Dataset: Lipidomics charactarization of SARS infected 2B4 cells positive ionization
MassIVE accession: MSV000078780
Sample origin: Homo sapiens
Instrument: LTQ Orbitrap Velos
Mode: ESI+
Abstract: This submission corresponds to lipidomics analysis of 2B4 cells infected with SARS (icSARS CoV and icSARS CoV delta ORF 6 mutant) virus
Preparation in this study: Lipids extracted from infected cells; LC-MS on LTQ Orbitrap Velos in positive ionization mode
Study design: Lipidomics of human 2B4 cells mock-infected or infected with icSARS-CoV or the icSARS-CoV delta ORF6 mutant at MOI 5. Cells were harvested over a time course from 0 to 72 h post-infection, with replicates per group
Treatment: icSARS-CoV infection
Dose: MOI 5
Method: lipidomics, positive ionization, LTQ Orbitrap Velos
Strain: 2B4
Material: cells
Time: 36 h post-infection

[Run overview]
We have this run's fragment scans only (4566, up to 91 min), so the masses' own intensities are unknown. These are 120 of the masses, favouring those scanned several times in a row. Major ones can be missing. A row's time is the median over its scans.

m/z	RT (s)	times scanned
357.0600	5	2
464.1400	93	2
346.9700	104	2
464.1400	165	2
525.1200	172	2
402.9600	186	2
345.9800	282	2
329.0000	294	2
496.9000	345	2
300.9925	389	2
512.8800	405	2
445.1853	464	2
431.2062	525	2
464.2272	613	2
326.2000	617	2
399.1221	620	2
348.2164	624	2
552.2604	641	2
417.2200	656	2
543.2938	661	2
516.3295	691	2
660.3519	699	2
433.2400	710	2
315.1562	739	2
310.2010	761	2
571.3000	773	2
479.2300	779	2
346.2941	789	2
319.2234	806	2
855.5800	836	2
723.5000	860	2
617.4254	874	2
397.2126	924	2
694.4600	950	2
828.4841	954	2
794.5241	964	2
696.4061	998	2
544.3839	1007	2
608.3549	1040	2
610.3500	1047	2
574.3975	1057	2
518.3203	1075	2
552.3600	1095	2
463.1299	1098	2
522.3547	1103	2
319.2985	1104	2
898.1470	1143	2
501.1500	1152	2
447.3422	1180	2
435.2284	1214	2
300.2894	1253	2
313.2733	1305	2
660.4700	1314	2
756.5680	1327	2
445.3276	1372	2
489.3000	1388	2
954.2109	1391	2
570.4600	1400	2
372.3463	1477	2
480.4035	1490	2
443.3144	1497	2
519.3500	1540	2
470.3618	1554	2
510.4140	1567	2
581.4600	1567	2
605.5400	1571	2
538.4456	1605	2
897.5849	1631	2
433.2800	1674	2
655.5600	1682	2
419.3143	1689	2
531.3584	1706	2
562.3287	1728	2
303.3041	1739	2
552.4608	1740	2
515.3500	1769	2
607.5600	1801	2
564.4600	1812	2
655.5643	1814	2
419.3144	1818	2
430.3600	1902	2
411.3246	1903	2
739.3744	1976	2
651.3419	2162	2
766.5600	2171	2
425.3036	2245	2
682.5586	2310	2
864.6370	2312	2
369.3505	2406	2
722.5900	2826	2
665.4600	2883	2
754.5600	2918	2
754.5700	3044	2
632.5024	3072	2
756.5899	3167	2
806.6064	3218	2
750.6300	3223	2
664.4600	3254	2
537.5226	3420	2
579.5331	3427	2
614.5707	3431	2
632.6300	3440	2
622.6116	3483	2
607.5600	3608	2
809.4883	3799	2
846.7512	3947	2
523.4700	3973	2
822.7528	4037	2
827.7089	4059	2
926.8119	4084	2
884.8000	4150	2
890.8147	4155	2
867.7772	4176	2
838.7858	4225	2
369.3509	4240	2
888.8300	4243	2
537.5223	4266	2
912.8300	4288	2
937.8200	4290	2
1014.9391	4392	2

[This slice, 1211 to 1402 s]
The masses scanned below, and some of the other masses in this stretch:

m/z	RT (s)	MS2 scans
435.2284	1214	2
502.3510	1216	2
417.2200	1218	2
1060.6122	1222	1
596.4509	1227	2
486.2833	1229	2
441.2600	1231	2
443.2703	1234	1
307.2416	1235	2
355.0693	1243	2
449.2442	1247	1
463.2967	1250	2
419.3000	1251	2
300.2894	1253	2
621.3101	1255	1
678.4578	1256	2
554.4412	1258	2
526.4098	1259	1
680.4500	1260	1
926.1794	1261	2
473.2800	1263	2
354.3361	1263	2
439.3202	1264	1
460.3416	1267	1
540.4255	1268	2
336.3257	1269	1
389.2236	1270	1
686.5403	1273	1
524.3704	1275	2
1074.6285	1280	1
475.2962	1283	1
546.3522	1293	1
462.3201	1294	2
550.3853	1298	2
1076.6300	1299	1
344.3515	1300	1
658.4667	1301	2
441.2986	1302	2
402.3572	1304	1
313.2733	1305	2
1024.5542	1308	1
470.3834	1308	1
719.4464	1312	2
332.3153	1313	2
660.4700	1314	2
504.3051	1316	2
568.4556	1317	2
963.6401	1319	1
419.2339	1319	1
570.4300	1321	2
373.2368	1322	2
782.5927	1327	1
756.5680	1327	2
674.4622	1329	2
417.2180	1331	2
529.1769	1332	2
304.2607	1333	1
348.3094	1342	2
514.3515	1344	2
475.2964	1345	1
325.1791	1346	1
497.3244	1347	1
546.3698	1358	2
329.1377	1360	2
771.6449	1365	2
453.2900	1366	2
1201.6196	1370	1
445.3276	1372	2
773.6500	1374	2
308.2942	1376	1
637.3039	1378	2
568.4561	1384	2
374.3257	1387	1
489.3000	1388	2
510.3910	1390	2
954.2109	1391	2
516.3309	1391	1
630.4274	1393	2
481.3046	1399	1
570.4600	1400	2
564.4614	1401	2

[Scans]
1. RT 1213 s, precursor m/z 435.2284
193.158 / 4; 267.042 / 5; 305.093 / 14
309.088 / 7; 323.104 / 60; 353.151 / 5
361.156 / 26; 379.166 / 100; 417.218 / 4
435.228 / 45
Mass differences fit C4H8 to 379.166. Candidate ion formulas, none certain: C24H36O5P+ 0.45.

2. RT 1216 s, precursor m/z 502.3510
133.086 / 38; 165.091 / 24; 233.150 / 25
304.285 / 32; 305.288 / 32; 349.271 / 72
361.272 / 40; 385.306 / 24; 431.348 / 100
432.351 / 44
Unassigned.

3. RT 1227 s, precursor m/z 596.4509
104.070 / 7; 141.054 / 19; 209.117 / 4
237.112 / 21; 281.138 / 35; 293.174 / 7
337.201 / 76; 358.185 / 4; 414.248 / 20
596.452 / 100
Formula only (level 4): C34H61NO7, [M+H]+.
Assigned peaks:
  596.452 = C34H62NO7+ (precursor)
  414.248 = C21H36NO7+
  358.185 = C17H28NO7+
  337.201 = C19H29O5+
  293.174 = C17H25O4+
  281.138 = C15H21O5+
  237.112 = C13H17O4+
  209.117 = C12H17O3+
  141.054 = C7H9O3+
  104.070 = C4H10NO2+

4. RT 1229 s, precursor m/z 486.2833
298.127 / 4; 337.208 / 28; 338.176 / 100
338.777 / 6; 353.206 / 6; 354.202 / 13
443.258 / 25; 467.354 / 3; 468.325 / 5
Best ion formula, uncertain: C28H40NO6+. A better scan would help confirm this. Confidence 0.74.
Assigned peaks:
  354.202 = C19H30O6+•
  338.176 = C21H24NO3+
  298.127 = C14H20NO6+

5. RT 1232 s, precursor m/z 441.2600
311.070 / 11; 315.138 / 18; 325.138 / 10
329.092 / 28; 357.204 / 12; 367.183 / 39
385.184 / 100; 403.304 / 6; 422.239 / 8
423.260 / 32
The ion is C27H37O5+. A better scan would help confirm this. Some main peaks are unassigned, so the spectrum may be mixed.

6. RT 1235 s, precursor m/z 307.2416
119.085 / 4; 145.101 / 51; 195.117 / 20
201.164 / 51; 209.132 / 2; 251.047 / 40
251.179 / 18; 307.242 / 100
Mass differences fit C4H8 to 251.179. By mass alone: 145.101 C11H13+, 119.085 C9H11+.

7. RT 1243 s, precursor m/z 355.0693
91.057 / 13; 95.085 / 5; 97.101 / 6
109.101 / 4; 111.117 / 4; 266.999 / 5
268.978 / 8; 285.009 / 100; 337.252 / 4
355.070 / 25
Likely siloxane background ion. Confidence 0.95.

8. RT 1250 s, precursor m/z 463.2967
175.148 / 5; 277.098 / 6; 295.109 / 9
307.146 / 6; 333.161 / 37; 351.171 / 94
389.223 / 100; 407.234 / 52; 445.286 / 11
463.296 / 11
Mass differences fit H2O to 445.286, C4H8 to 407.234. Candidate ion formulas, none certain: C27H44O4P+ 0.27; C29H39N2O3+ 0.15.

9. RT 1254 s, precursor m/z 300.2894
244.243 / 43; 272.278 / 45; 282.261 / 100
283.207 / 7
Best ion formula, uncertain: C18H38NO2+. Some main peaks are unassigned, so the spectrum may be mixed.

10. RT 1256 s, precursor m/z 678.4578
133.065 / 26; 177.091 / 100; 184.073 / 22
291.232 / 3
Best ion formula, uncertain: C38H64NO9+. Confidence 0.66.
Assigned peaks:
  177.091 = C11H13O2+
  133.065 = C9H9O+

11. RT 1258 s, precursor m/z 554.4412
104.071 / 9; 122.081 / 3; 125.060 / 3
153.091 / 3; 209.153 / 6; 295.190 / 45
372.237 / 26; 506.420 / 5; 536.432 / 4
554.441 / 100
The ion is C32H60NO6+. Confidence 0.92.
Assigned peaks:
  554.441 = C32H60NO6+ (precursor)
  536.432 = C32H58NO5+ (loss of H2O)
  506.420 = C31H56NO4+ (loss of CH4O2)
  372.237 = C19H34NO6+
  295.190 = C17H27O4+
  209.153 = C13H21O2+
  153.091 = C9H13O2+
  125.060 = C7H9O2+
  122.081 = C4H12NO3+
  104.071 = C4H10NO2+

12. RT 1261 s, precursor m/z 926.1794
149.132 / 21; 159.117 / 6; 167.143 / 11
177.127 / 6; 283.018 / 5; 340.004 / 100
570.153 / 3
By mass alone: 159.117 C12H15+, 149.132 C11H17+.

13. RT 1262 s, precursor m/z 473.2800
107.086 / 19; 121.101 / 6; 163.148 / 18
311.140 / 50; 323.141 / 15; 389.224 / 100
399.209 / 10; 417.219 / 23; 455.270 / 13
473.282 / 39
Mass differences fit H2O to 455.270, C4H8 to 417.219. Candidate ion formulas, none certain: C28H42O4P+ 0.51. The first would be C28H41O4P as [M+H]+. Under C28H42O4P+: peaks explained: 455.270 C28H40O3P+, 417.219 C24H34O4P+, 399.209 C24H32O3P+, 389.224 C23H34O3P+, 323.141 C17H24O4P+, 311.140 C16H24O4P+, 163.148 C12H19+, 121.101 C9H13+, 107.086 C8H11+.

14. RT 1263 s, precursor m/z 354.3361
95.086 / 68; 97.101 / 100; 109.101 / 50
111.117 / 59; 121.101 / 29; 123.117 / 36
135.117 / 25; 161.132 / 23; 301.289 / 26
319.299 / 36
The ion is C22H44NO2+. Confidence 0.96.
Assigned peaks:
  319.299 = C22H39O+ (loss of H2O + NH3)
  301.289 = C22H37+ (loss of 2 H2O + NH3)
  161.132 = C12H17+
  135.117 = C10H15+
  123.117 = C9H15+
  121.101 = C9H13+
  111.117 = C8H15+
  109.101 = C8H13+
  97.101 = C7H13+
  95.086 = C7H11+

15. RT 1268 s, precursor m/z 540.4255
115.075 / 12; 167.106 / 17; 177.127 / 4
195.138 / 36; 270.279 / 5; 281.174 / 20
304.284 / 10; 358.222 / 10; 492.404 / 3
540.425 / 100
Best ion formula, uncertain: C31H58NO6+. Confidence 0.88.
Assigned peaks:
  540.425 = C31H58NO6+ (precursor)
  492.404 = C30H54NO4+ (loss of CH4O2)
  358.222 = C18H32NO6+
  304.284 = C17H38NO3+
  281.174 = C16H25O4+
  270.279 = C17H36NO+
  195.138 = C12H19O2+
  177.127 = C12H17O+
  167.106 = C10H15O2+
  115.075 = C6H11O2+

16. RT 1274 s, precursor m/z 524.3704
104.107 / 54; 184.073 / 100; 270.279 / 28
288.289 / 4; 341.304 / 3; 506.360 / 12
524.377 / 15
Level 3: LPC 18:0 | C26H54NO7P | [M+H]+. Branching and the place of the chain on the backbone are not determined.
Assigned peaks:
  506.360 = C26H53NO6P+ (loss of H2O)
  270.279 = C17H36NO+
  184.073 = C5H15NO4P+
  104.107 = C5H14NO+

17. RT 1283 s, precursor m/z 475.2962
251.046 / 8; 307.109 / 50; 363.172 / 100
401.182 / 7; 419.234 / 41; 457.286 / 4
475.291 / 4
C28H44O4P+; most likely C28H43O4P as [M+H]+. No structure assigned. Confidence 0.99. Class: Organic phosphoric acids and derivatives.
Assigned peaks:
  419.234 = C24H36O4P+ (loss of C4H8)
  363.172 = C20H28O4P+
  307.109 = C16H20O4P+
  251.046 = C12H12O4P+
Structure candidates for C28H43O4P [M+H]+, most likely first:
  bis(2,4-ditert-butylphenyl) hydrogen phosphate, CC(C)(C)c1ccc(OP(=O)(O)Oc2ccc(C(C)(C)C)cc2C(C)(C)C)c(C(C)(C)C)c1 (0.35)
  something else (0.65)

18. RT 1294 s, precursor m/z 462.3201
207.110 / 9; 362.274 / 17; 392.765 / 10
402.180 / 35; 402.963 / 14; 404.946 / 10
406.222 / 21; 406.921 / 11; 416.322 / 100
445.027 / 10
Best ion formula, uncertain: C27H44NO5+. A better scan would help confirm this.

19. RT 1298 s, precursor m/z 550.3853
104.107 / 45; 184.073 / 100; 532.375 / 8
LPC 20:1, C28H56NO7P, [M+H]+; lysophosphatidylcholine by its class-specific fragments. The chain is known only by its carbons and double bonds.
Assigned peaks:
  532.375 = C28H55NO6P+ (loss of H2O)
  184.073 = C5H15NO4P+
  104.107 = C5H14NO+

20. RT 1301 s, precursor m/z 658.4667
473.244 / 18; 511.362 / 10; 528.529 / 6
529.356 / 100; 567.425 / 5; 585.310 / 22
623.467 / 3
The ion is C39H64NO7+. A better scan would help confirm this.

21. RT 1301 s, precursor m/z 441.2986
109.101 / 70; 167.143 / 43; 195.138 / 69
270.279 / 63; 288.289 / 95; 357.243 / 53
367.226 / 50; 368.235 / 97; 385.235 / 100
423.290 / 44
Mass differences fit H2O to 423.290, C4H8 to 385.235. By mass alone: 109.101 C8H13+.

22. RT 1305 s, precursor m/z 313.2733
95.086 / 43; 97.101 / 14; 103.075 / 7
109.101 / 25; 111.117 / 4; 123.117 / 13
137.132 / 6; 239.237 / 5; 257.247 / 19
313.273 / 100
Likely the lipid MG 16:0 (C19H38O4, [M+H-H2O]+). Confidence 0.73.
Assigned peaks:
  313.273 = C19H37O3+ (precursor)
  257.247 = C16H33O2+ (loss of C3H4O)
  239.237 = C16H31O+ (loss of C3H6O2)
  137.132 = C10H17+
  123.117 = C9H15+
  111.117 = C8H15+
  109.101 = C8H13+
  103.075 = C5H11O2+
  97.101 = C7H13+
  95.086 = C7H11+

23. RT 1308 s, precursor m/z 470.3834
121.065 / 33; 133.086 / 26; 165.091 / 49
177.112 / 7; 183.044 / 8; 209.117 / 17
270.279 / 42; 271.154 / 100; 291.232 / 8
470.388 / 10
Candidate ion formulas, none certain: C27H52NO5+ 0.82. Under C27H52NO5+: peaks explained: 271.154 C14H23O5+, 270.279 C17H36NO+, 209.117 C12H17O3+, 165.091 C10H13O2+, 121.065 C8H9O+.

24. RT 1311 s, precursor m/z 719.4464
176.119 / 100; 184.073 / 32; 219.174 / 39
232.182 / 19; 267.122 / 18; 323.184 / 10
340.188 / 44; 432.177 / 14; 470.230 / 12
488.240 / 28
Candidate ion formulas, none certain: C39H63N2O10+ 0.09.

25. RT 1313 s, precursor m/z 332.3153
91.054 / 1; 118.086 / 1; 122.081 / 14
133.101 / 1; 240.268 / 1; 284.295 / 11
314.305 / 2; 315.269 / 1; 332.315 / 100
Best ion formula, uncertain: C19H42NO3+. Confidence 0.62.
Assigned peaks:
  332.315 = C19H42NO3+ (precursor)
  314.305 = C19H40NO2+ (loss of H2O)
  284.295 = C18H38NO+ (loss of CH4O2)
  240.268 = C16H34N+ (loss of C3H8O3)
  133.101 = C10H13+
  122.081 = C4H12NO3+
  118.086 = C5H12NO2+

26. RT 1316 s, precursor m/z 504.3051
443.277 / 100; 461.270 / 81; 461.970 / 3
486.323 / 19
Likely the lipid LPE 18:0 (C23H48NO7P, [M+Na]+). A better scan would help confirm this. Confidence 0.89.

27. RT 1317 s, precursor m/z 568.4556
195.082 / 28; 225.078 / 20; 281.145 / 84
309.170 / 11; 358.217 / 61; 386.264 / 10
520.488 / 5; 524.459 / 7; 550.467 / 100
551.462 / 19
Best ion formula, uncertain: C33H62NO6+. A better scan would help confirm this. Some main peaks are unassigned, so the spectrum may be mixed.

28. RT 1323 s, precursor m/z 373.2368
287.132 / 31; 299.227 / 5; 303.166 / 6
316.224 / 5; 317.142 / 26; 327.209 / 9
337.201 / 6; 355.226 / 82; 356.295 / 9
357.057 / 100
Best ion formula, uncertain: C23H33O4+. Some main peaks are unassigned, so the spectrum may be mixed.

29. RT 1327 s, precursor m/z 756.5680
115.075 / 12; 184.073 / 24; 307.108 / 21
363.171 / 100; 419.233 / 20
Candidate ion formulas, none certain: C46H79NO5P+ 0.27.

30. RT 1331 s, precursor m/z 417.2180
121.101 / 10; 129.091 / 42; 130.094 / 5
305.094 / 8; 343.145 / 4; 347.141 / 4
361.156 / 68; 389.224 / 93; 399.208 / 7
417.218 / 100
Mass differences fit CO to 389.224, C4H8 to 361.156. Candidate ion formulas, none certain: C23H30FN2O4+ 0.61; C24H34O4P+ 0.34. The first would be C23H29FN2O4 as [M+H]+. Under C23H30FN2O4+: assigned product ions: 399.208 C23H28FN2O3+, 389.224 C22H30FN2O3+, 361.156 C19H22FN2O4+, 347.141 C18H20FN2O4+, 305.094 C15H14FN2O4+, 129.091 C7H13O2+.

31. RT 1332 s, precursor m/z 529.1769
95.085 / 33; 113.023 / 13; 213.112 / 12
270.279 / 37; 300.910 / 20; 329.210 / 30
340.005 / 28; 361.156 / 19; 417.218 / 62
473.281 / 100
By mass alone: 113.023 C5H5O3+, 95.085 C7H11+.

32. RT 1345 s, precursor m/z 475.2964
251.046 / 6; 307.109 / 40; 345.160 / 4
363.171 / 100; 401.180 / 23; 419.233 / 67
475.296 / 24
C28H44O4P+; most likely C28H43O4P as [M+H]+. No structure assigned. Confidence 0.97.
Assigned peaks:
  475.296 = C28H44O4P+ (precursor)
  419.233 = C24H36O4P+ (loss of C4H8)
  363.171 = C20H28O4P+
  307.109 = C16H20O4P+
  251.046 = C12H12O4P+
Structure candidates for C28H43O4P [M+H]+, most likely first:
  bis(2,4-ditert-butylphenyl) hydrogen phosphate, CC(C)(C)c1ccc(OP(=O)(O)Oc2ccc(C(C)(C)C)cc2C(C)(C)C)c(C(C)(C)C)c1 (0.35)
  something else (0.65)

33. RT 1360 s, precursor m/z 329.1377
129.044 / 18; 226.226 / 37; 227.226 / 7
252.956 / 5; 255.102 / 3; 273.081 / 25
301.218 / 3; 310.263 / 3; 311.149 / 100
Best ion formula, uncertain: C19H21O5+. A better scan would help confirm this. Some main peaks are unassigned, so the spectrum may be mixed.

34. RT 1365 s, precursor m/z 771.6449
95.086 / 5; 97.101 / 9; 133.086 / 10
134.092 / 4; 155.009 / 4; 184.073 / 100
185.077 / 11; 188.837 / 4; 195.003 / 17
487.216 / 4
By mass alone: 133.086 C6H13O3+, 97.101 C7H13+, 95.086 C7H11+.

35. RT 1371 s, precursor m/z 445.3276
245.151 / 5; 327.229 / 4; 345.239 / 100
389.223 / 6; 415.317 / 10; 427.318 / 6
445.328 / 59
Mass differences fit CH2O to 415.317. Candidate ion formulas, none certain: C23H45N2O6+ 0.76; C26H46NaO4+ 0.10. The first would be C23H44N2O6 as [M+H]+. Under C23H45N2O6+: peaks explained: 427.318 C23H43N2O5+, 415.317 C22H43N2O5+, 345.239 C17H33N2O5+, 327.229 C17H31N2O4+, 245.151 C11H21N2O4+.

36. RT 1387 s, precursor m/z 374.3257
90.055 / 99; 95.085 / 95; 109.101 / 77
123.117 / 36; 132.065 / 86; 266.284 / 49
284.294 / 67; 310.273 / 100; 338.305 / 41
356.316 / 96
Likely the lipid Cer 21:0;O3 (C21H43NO4, [M+H]+). Confidence 0.84.
Assigned peaks:
  356.316 = C21H42NO3+ (loss of H2O)
  338.305 = C21H40NO2+ (loss of 2 H2O)
  310.273 = C19H36NO2+
  284.294 = C18H38NO+ (loss of C3H6O3)
  266.284 = C18H36N+
  132.065 = C5H10NO3+
  123.117 = C9H15+
  109.101 = C8H13+
  95.085 = C7H11+
  90.055 = C3H8NO2+

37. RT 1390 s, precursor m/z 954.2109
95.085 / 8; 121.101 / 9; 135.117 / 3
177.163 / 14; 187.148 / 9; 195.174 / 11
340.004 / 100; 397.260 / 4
By mass alone: 121.101 C9H13+, 95.085 C7H11+.

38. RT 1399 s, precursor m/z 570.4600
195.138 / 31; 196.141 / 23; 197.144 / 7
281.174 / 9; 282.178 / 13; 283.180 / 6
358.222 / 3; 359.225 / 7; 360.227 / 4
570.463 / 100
No annotation.

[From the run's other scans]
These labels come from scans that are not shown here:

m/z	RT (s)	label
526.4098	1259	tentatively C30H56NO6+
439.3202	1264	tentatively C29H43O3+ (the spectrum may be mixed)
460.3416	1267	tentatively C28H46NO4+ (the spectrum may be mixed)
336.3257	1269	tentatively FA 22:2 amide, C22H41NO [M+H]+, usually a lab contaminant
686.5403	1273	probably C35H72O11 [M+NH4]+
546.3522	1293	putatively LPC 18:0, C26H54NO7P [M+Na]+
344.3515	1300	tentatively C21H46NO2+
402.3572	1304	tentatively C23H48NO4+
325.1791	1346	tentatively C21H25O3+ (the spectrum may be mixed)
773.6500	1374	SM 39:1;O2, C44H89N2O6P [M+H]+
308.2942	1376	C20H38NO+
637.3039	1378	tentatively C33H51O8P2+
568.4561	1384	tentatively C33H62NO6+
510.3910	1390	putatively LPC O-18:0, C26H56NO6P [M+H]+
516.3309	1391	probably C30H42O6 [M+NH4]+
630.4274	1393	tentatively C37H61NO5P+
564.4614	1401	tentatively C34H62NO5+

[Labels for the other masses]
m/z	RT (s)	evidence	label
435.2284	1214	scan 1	unknown
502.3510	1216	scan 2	unknown
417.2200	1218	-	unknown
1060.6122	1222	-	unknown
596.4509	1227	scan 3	probably C34H61NO7 [M+H]+
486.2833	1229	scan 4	tentatively C28H40NO6+
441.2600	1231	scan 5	probably C27H37O5+ (the spectrum may be mixed)
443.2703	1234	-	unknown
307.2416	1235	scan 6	unknown
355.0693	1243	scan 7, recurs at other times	probably a siloxane background ion (perhaps background, or a peak's tail)
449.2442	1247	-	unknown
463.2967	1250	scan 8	unknown
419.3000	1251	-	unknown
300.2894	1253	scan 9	tentatively C18H38NO2+ (the spectrum may be mixed)
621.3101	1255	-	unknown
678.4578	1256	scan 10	tentatively C38H64NO9+
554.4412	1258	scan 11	C32H60NO6+
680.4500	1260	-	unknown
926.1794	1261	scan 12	unknown
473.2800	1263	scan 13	unknown
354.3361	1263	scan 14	C22H44NO2+
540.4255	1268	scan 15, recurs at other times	tentatively C31H58NO6+ (perhaps background, or a peak's tail)
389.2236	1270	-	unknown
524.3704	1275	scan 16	LPC 18:0, C26H54NO7P [M+H]+
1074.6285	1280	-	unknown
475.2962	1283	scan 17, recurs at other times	probably C28H43O4P [M+H]+ (perhaps background, or a peak's tail)
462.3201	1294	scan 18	tentatively C27H44NO5+
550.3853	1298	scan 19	LPC 20:1, C28H56NO7P [M+H]+
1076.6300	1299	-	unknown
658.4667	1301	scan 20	probably C39H64NO7+
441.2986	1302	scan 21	unknown
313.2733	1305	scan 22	likely MG 16:0, C19H38O4 [M+H-H2O]+
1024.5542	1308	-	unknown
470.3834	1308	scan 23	unknown
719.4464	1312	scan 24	unknown
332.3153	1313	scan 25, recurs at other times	tentatively C19H42NO3+ (perhaps background, or a peak's tail)
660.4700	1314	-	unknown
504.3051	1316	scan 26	likely LPE 18:0, C23H48NO7P [M+Na]+
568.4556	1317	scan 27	tentatively C33H62NO6+ (the spectrum may be mixed)
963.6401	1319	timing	probably [2M+H]+ of the molecule that gives 504.3051 (likely LPE 18:0)
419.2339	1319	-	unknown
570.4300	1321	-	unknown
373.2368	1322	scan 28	tentatively C23H33O4+ (the spectrum may be mixed)
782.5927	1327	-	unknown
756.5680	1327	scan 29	unknown
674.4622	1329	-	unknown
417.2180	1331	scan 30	unknown
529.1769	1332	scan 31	unknown
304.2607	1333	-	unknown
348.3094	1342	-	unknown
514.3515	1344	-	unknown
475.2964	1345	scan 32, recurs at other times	probably C28H43O4P [M+H]+ (perhaps background, or a peak's tail)
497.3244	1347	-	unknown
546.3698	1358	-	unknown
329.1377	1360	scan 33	tentatively C19H21O5+ (the spectrum may be mixed)
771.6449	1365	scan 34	unknown
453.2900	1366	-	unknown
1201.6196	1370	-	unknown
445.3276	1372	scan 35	unknown
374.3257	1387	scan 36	likely Cer 21:0;O3, C21H43NO4 [M+H]+
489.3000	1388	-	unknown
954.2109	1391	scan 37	unknown
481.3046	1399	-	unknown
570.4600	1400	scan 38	unknown

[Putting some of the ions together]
- At 1316 s, 2 masses probably come from one molecule, likely LPE 18:0 (C23H48NO7P): 504.3051 [M+Na]+ and 963.6401 [2M+H]+.